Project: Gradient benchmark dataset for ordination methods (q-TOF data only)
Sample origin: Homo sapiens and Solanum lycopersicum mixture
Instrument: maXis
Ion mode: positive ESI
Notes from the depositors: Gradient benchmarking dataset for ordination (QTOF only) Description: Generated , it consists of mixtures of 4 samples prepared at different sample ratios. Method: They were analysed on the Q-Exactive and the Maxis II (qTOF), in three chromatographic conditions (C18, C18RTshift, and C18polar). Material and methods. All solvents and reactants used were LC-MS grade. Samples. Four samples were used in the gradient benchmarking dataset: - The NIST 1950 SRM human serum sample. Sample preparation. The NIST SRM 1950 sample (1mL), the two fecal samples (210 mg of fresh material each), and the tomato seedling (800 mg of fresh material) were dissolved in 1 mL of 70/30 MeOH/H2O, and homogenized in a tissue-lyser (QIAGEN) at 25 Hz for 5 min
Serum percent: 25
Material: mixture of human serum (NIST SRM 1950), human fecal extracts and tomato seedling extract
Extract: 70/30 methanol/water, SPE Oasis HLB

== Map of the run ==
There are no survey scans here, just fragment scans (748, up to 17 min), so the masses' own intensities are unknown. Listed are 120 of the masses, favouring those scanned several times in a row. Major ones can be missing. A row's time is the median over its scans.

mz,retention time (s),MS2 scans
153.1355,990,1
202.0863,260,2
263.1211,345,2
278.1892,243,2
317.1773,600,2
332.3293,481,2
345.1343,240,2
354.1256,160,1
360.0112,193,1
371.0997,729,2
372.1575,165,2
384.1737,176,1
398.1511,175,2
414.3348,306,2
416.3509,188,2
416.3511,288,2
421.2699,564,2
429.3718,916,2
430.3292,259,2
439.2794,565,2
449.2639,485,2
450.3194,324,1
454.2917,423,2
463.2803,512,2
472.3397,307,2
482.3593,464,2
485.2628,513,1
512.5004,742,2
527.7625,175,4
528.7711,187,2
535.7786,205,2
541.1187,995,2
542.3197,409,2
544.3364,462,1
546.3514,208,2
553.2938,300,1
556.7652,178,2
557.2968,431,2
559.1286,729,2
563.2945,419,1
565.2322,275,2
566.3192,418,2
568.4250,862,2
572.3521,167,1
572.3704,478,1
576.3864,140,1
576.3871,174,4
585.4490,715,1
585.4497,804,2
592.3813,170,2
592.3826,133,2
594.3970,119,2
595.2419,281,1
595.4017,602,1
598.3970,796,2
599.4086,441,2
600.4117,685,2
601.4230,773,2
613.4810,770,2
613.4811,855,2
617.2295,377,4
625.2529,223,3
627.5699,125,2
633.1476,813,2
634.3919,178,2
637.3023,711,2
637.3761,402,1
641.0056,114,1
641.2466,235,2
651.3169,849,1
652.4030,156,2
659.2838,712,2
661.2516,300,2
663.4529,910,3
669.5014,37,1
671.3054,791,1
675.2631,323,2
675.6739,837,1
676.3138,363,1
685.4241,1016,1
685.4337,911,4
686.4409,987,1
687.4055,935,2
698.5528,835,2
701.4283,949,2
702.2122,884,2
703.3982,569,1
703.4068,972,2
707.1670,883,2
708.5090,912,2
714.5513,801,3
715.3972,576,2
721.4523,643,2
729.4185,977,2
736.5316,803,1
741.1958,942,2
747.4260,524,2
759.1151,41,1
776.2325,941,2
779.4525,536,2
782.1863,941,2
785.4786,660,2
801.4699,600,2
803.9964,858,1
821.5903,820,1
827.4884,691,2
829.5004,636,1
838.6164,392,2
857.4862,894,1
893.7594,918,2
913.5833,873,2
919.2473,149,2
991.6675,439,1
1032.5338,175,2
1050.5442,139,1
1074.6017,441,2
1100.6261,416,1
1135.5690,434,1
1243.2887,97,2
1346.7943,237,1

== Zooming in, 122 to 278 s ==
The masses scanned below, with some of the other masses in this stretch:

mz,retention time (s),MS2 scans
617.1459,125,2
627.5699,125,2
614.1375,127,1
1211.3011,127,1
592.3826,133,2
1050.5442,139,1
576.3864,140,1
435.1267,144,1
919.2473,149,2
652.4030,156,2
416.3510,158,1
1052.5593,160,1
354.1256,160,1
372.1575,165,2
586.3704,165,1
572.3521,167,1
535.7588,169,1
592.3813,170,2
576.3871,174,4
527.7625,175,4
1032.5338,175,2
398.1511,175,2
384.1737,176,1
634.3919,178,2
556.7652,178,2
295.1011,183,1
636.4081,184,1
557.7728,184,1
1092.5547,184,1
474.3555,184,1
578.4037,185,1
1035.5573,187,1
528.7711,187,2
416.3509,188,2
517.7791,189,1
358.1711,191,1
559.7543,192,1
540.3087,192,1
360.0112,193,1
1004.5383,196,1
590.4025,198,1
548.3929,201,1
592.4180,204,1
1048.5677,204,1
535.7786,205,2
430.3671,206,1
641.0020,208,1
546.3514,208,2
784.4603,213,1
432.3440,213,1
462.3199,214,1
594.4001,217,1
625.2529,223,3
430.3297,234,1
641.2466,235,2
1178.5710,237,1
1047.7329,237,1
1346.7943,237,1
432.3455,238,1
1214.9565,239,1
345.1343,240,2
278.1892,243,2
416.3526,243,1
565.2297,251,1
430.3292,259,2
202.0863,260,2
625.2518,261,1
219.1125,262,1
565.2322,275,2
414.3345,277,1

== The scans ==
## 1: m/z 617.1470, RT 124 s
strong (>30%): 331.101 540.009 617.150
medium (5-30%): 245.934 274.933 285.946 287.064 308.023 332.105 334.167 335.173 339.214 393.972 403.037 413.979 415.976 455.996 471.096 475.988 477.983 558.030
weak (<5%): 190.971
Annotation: [M+Na]+ of C27H30O15: kaempferol-3-O-rutinoside, CC1OC(OCC2OC(Oc3c(-c4ccc(O)cc4)oc4cc(O)cc(O)c4c3=O)C(O)C(O)C2O)C(O)C(O)C1O, or an isomer much like it.

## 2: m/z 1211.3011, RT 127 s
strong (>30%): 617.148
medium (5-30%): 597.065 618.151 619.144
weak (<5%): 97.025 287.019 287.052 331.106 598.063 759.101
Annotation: Comes out with scan 1, and the two masses fit one molecule, C27H30O15, as [M+Na]+ there and [2M+Na]+ here. That would make the ion C54H60NaO30+.

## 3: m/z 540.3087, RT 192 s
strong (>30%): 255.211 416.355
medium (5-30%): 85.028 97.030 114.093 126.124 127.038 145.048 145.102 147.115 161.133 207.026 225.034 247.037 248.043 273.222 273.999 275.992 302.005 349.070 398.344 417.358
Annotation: Small ions: 161.133 C12H17+, 85.028 C4H5O2+.

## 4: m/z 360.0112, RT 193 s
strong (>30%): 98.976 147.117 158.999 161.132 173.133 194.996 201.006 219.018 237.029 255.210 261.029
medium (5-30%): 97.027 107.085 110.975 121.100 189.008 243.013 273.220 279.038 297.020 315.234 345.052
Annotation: Likely metal adduct ion. Estimated probability 0.51.

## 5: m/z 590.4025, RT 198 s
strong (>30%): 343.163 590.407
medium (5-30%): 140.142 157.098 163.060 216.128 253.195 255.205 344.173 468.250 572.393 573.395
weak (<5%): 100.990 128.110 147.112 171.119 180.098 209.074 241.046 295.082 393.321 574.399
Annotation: Ion formula probably C34H56NO7+. Estimated probability 0.74.
Peak formulas, by exact mass: 590.407 C34H56NO7+ precursor | 572.393 C34H54NO6+ | 393.321 C21H45O6+ | 343.163 C16H25NO7+• | 295.082 C14H15O7+ | 253.195 C19H25+ | 163.060 C6H11O5+

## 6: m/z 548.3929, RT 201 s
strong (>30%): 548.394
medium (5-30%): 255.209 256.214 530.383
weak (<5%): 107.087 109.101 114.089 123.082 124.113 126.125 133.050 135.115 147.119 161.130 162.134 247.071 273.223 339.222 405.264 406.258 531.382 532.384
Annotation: Ion formula probably C32H54NO6+. A better scan would help confirm this. Estimated probability 0.78.
Peak formulas, by exact mass: 548.394 C32H54NO6+ precursor | 530.383 C32H52NO5+ | 406.258 C23H36NO5+ | 405.264 C24H37O5+ | 255.209 C19H27+ | 133.050 C5H9O4+ | 124.113 C8H14N+ | 109.101 C8H13+

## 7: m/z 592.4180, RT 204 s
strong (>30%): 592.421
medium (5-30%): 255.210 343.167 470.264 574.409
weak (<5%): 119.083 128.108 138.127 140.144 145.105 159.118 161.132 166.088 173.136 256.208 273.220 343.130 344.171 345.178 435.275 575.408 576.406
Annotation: Likely formula C34H57NO7 ([M+H]+, ion C34H58NO7+).

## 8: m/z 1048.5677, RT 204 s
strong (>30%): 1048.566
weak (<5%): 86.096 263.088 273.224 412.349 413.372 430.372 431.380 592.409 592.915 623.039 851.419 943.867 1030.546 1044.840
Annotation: Ion formula probably C51H86NO21+. A better scan would help confirm this.

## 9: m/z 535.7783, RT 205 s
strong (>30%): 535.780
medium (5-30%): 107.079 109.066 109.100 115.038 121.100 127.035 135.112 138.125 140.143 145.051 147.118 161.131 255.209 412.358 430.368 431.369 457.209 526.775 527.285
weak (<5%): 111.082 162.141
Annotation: Small ions: 140.143 C9H18N+, 135.112 C5H15N2O2+, 115.038 C5H7O3+.

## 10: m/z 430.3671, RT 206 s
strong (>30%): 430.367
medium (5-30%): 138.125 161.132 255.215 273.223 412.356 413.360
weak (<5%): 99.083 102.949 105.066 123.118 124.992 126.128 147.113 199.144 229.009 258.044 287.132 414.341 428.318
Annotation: Composition C28H48NO2+; not identified further.

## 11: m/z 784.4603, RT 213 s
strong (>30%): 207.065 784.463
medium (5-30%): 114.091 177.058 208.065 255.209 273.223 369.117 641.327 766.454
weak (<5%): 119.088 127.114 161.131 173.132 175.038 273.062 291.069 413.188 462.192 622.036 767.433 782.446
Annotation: Likely formula C44H65NO11 ([M+H]+, ion C44H66NO11+). Estimated probability 0.88.
Ranked candidates for C44H65NO11 [M+H]+: COc1cc(C=CC(=O)OCC2OC(OC3CCC4(C)C(CCC5C4CCC4(C)C5CC5OC6(CCC(C)CN6)C(C)C54)C3)C(O)C(O)C2O)cc(OC)c1O (in silico) 20% | not listed 80%
Peak formulas, by exact mass: 784.463 C44H66NO11+ precursor | 767.433 C44H63O11+ | 766.454 C44H64NO10+ | 641.327 C36H49O10+ | 413.188 C31H25O+ | 369.117 C17H21O9+ | 255.209 C19H27+ | 207.065 C11H11O4+ | 177.058 C13H7N+• | 175.038 C10H7O3+ | 173.132 C13H17+ | 161.131 C12H17+ | 114.091 C6H12NO+

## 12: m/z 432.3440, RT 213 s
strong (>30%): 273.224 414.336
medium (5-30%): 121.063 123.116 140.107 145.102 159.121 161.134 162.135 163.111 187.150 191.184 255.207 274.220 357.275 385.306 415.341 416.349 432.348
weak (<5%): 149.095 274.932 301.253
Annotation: Ion formula probably C27H46NO3+. A better scan would help confirm this.

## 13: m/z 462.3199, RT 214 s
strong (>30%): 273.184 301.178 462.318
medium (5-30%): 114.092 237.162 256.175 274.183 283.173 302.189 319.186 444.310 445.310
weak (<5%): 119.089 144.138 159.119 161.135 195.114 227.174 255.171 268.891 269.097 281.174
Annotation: Ion formula probably C27H44NO5+. Estimated probability 0.73.
Ranked candidates for C27H43NO5 [M+H]+: CC1CCC2(NC1)OC1CC3C4COC(=O)C5CC(O)C(O)CC5(C)C4CCC3(C)C1C2C 8% | CC1CCC2(OC1)OC1CC3C4CC(=O)C5(O)CC(N)C(O)CC5(C)C4CCC3(C)C1C2C 7% | CC1CCC2(OC1)OC1CC3C4CC(=O)C5(O)CC(O)C(N)CC5(C)C4CCC3(C)C1C2C 6% | not listed 79%
Peak formulas, by exact mass: 462.318 C27H44NO5+ precursor | 444.310 C27H42NO4+ | 301.178 C19H25O3+ | 281.174 C16H25O4+ | 273.184 C18H25O2+ | 237.162 C18H21+ | 144.138 C8H18NO+ | 114.092 C6H12NO+

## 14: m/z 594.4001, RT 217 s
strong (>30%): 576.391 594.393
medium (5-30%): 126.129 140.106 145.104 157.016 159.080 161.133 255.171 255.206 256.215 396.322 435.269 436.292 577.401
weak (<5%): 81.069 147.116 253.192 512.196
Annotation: Precursor loses H2O to 576.391. Small ions: 147.116 C11H15+.

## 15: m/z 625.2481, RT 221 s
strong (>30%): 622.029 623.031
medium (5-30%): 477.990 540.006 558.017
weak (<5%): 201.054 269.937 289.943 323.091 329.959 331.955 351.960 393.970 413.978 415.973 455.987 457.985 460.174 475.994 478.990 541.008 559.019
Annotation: Ion formula probably C36H37N2O8+. Much of the strong signal is not assigned to this ion.

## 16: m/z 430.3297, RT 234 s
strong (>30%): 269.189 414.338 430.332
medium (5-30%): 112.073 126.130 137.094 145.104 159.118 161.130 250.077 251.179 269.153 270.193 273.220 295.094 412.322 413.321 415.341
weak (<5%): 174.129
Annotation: Composition C27H44NO3+; not identified further. A better scan would help confirm this.

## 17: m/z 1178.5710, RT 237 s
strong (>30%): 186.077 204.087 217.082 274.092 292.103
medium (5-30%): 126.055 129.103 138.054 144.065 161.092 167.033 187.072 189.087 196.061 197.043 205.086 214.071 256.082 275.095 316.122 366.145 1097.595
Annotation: Small ions: 161.092 C6H13N2O3+, 144.065 C6H10NO3+, 129.103 C6H13N2O+, 126.055 C6H8NO2+.

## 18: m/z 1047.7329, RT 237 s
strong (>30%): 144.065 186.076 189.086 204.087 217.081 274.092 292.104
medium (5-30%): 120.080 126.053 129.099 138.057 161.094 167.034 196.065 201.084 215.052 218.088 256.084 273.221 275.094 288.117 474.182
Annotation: Ion formula probably C55H103N2O16+. Estimated probability 0.58.
Ranked candidates for C55H102N2O16 [M+H]+: GM4 d18:1/20:0, CCCCCCCCCCCCCC=CC(O)C(COC1OC(CO)C(O)C(OC2(C(=O)O)CC(O)C(NC(C)=O)C(C(O)C(O)CO)O2)C1O)NC(=O)CCCCCCCCCCCCCCCCCCC 16% | GM4 d20:1/18:0, CCCCCCCCCCCCCCCC=CC(O)C(COC1OC(CO)C(O)C(OC2(C(=O)O)CC(O)C(NC(C)=O)C(C(O)C(O)CO)O2)C1O)NC(=O)CCCCCCCCCCCCCCCCC 6% | not listed 78%
Peak formulas, by exact mass: 292.104 C14H16N2O5+• | 274.092 C11H16NO7+ | 273.221 C19H29O+ | 256.084 C14H12N2O3+• | 217.081 C8H13N2O5+ | 204.087 C8H14NO5+ | 189.086 C7H13N2O4+ | 186.076 C8H12NO4+ | 167.034 C8H7O4+ | 144.065 C6H10NO3+ | 120.080 C8H10N+

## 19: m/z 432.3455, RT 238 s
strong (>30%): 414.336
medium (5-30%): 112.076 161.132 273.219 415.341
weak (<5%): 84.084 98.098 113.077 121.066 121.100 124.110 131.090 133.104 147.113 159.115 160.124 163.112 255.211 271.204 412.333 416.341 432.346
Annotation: [M+H]+ of C27H45NO3; a weak lead is CC1CNC2C(C)C3C(CC4C5CCC6CC(O)CCC6(C)C5CCC43C)OC2(O)C1 or something close to it. Estimated probability 0.51.
Ranked candidates for C27H45NO3 [M+H]+: CC1CNC2C(C)C3C(CC4C5CCC6CC(O)CCC6(C)C5CCC43C)OC2(O)C1 24% | CC1CNC2(CC1O)OC1CC3C4CCC5CC(O)CCC5(C)C4CCC3(C)C1C2C 6% | Peimine, CC1CCC2N(C1)CC1C3CC4C(CC(O)C5CC(O)CCC54C)C3CCC1C2(C)O 3% | not listed 67%
Peak formulas, by exact mass: 432.346 C27H46NO3+ precursor | 414.336 C27H44NO2+ | 273.219 C19H29O+ | 255.211 C19H27+ | 161.132 C12H17+ | 112.076 C6H10NO+

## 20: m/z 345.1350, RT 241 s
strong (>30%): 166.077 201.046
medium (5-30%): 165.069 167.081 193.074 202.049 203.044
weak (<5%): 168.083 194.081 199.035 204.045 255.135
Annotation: Likely De(carboxymethoxy) cetirizine acetic acid, O=C(O)CN1CCN(C(c2ccccc2)c2ccc(Cl)cc2)CC1 (C19H21ClN2O2, [M+H]+). Estimated probability 0.78.
Ranked candidates for C19H21ClN2O2 [M+H]+: De(carboxymethoxy) cetirizine acetic acid, O=C(O)CN1CCN(C(c2ccccc2)c2ccc(Cl)cc2)CC1 78% | not listed 22%
Peak formulas, by exact mass: 201.046 C13H10Cl+ | 193.074 C7H14ClN2O2+ | 166.077 C13H10+• | 165.069 C13H9+

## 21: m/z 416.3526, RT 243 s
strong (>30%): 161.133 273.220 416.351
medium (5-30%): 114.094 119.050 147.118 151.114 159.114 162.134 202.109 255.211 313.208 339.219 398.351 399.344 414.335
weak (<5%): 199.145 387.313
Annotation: [M+H]+ of C27H45NO2; a weak lead is Tomatidine, CC1CCC2(NC1)OC1CC3C4CCC5CC(O)CCC5(C)C4CCC3(C)C1C2C or something close to it.

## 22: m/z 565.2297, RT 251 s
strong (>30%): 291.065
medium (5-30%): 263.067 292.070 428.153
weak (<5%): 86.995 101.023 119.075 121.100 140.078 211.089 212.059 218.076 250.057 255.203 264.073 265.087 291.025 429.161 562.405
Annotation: Tentatively O=C(C=Cc1ccc2c(c1)C(C(=O)NCCc1ccc(O)cc1)C(c1ccc(O)cc1)O2)NCCc1ccc(O)cc1 (C34H32N2O6, [M+H]+). A better scan would help confirm this. Estimated probability 0.65.
Ranked candidates for C34H32N2O6 [M+H]+: O=C(C=Cc1ccc2c(c1)C(C(=O)NCCc1ccc(O)cc1)C(c1ccc(O)cc1)O2)NCCc1ccc(O)cc1 65% | not listed 35%
Peak formulas, by exact mass: 428.153 C29H20N2O2+• | 291.065 C18H11O4+ | 263.067 C12H11N2O5+

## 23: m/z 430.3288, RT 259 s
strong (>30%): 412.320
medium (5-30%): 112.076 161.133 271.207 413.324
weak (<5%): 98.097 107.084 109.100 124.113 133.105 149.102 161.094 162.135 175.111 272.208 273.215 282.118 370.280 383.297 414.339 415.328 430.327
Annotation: Ion formula probably C27H44NO3+. This ion alone may not settle the call. Estimated probability 0.70.
Peak formulas, by exact mass: 430.327 C27H44NO3+ precursor | 412.320 C27H42NO2+ | 271.207 C19H27O+ | 161.133 C12H17+ | 112.076 C6H10NO+

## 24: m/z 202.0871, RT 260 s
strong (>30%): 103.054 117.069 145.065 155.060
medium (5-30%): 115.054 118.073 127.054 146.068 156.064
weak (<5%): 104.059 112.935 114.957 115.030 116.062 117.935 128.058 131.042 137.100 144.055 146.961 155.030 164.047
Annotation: Small ions: 127.054 C10H7+, 115.054 C9H7+, 103.054 C8H7+.

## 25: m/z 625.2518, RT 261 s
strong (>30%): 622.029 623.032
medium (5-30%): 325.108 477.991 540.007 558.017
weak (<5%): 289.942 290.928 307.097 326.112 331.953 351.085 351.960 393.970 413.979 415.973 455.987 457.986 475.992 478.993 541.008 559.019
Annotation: Ion formula probably C36H37N2O8+. Much of the strong signal is not assigned to this ion.

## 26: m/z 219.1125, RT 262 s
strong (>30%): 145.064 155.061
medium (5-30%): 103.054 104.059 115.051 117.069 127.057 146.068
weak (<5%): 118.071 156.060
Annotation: Likely formula C12H14N2O2 ([M+H]+, ion C12H15N2O2+). Estimated probability 0.84.
Ranked candidates: CNC(=O)Oc1cccc2ccccc12 as [M+NH4]+ 9% | Phenylpiracetam, NC(=O)CN1CC(c2ccccc2)CC1=O as [M+H]+ 4% | not listed 87%
Peak formulas, by exact mass: 155.061 C10H7N2+ | 145.064 C10H9O+ | 117.069 C9H9+ | 115.051 C4H7N2O2+ | 103.054 C8H7+

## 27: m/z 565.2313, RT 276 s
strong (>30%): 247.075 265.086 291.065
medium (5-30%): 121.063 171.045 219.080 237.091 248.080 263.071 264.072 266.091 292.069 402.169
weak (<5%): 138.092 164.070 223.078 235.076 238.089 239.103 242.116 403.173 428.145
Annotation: [M+H]+ of C34H32N2O6; a weak lead is O=C(C=Cc1ccc2c(c1)C(C(=O)NCCc1ccc(O)cc1)C(c1ccc(O)cc1)O2)NCCc1ccc(O)cc1 or something close to it. Estimated probability 0.53. Class: 2-arylbenzofuran flavonoids.
Ranked candidates for C34H32N2O6 [M+H]+: O=C(C=Cc1ccc2c(c1)C(C(=O)NCCc1ccc(O)cc1)C(c1ccc(O)cc1)O2)NCCc1ccc(O)cc1 49% | not listed 51%
Peak formulas, by exact mass: 402.169 C25H24NO4+ | 291.065 C18H11O4+ | 265.086 C17H13O3+ | 247.075 C17H11O2+ | 237.091 C16H13O2+ | 219.080 C16H11O+

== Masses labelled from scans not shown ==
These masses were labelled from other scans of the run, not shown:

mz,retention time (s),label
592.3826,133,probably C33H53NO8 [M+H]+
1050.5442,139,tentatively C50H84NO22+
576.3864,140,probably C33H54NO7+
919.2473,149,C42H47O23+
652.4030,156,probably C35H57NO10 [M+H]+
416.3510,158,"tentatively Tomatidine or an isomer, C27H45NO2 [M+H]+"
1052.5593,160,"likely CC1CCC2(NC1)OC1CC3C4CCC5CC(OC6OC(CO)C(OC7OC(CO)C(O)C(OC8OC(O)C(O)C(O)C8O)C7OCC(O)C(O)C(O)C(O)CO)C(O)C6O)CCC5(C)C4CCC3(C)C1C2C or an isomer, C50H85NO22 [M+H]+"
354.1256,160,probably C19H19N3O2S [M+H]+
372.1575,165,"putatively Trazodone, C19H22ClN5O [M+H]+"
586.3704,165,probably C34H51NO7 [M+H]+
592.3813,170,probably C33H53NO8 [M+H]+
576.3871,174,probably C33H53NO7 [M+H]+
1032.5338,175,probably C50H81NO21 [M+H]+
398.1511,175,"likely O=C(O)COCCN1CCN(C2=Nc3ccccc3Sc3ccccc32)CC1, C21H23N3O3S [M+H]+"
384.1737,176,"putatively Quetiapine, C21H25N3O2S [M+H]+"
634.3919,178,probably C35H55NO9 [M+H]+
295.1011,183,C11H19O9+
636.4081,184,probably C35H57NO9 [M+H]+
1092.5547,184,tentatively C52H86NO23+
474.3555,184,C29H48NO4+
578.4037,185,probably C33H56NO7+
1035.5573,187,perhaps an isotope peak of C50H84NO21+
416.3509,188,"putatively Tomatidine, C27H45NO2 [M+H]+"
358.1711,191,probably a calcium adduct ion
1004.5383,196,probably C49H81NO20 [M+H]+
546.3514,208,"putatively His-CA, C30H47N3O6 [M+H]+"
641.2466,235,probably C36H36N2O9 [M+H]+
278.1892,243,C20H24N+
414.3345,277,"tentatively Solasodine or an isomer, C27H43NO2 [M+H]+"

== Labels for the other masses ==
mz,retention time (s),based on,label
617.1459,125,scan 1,"likely kaempferol-3-O-rutinoside or an isomer, C27H30O15 [M+Na]+"
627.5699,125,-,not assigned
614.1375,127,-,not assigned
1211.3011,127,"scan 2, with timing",probably [2M+Na]+ of the molecule that gives 617.1459 (likely kaempferol-3-O-rutinoside or an isomer)
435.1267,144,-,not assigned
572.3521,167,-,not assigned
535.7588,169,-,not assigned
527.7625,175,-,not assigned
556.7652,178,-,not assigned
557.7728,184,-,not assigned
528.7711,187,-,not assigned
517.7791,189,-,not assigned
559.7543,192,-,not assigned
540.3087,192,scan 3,not assigned
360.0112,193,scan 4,probably a metal adduct ion
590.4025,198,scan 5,tentatively C34H56NO7+
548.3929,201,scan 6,tentatively C32H54NO6+
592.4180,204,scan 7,probably C34H57NO7 [M+H]+
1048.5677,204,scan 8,tentatively C51H86NO21+
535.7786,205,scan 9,not assigned
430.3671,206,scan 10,probably C28H48NO2+
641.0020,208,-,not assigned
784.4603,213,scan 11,probably C44H65NO11 [M+H]+
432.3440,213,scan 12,tentatively C27H46NO3+
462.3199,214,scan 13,tentatively C27H44NO5+
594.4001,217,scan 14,not assigned
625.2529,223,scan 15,tentatively C36H37N2O8+ (the spectrum may be mixed)
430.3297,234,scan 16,probably C27H44NO3+
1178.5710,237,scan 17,not assigned
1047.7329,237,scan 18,tentatively C55H103N2O16+
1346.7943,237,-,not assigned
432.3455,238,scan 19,"tentatively CC1CNC2C(C)C3C(CC4C5CCC6CC(O)CCC6(C)C5CCC43C)OC2(O)C1 or an isomer, C27H45NO3 [M+H]+"
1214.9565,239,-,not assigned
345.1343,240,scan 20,"likely De(carboxymethoxy) cetirizine acetic acid, C19H21ClN2O2 [M+H]+"
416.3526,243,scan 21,"tentatively Tomatidine or an isomer, C27H45NO2 [M+H]+"
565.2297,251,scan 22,"tentatively O=C(C=Cc1ccc2c(c1)C(C(=O)NCCc1ccc(O)cc1)C(c1ccc(O)cc1)O2)NCCc1ccc(O)cc1, C34H32N2O6 [M+H]+"
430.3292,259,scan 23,tentatively C27H44NO3+
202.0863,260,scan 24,not assigned
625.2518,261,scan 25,tentatively C36H37N2O8+ (the spectrum may be mixed)
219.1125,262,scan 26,probably C12H14N2O2 [M+H]+
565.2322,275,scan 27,"tentatively O=C(C=Cc1ccc2c(c1)C(C(=O)NCCc1ccc(O)cc1)C(c1ccc(O)cc1)O2)NCCc1ccc(O)cc1 or an isomer, C34H32N2O6 [M+H]+"

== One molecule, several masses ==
- At 125 s, 2 masses probably come from one molecule, likely kaempferol-3-O-rutinoside or an isomer (C27H30O15): 617.1459 [M+Na]+ and 1211.3011 [2M+Na]+.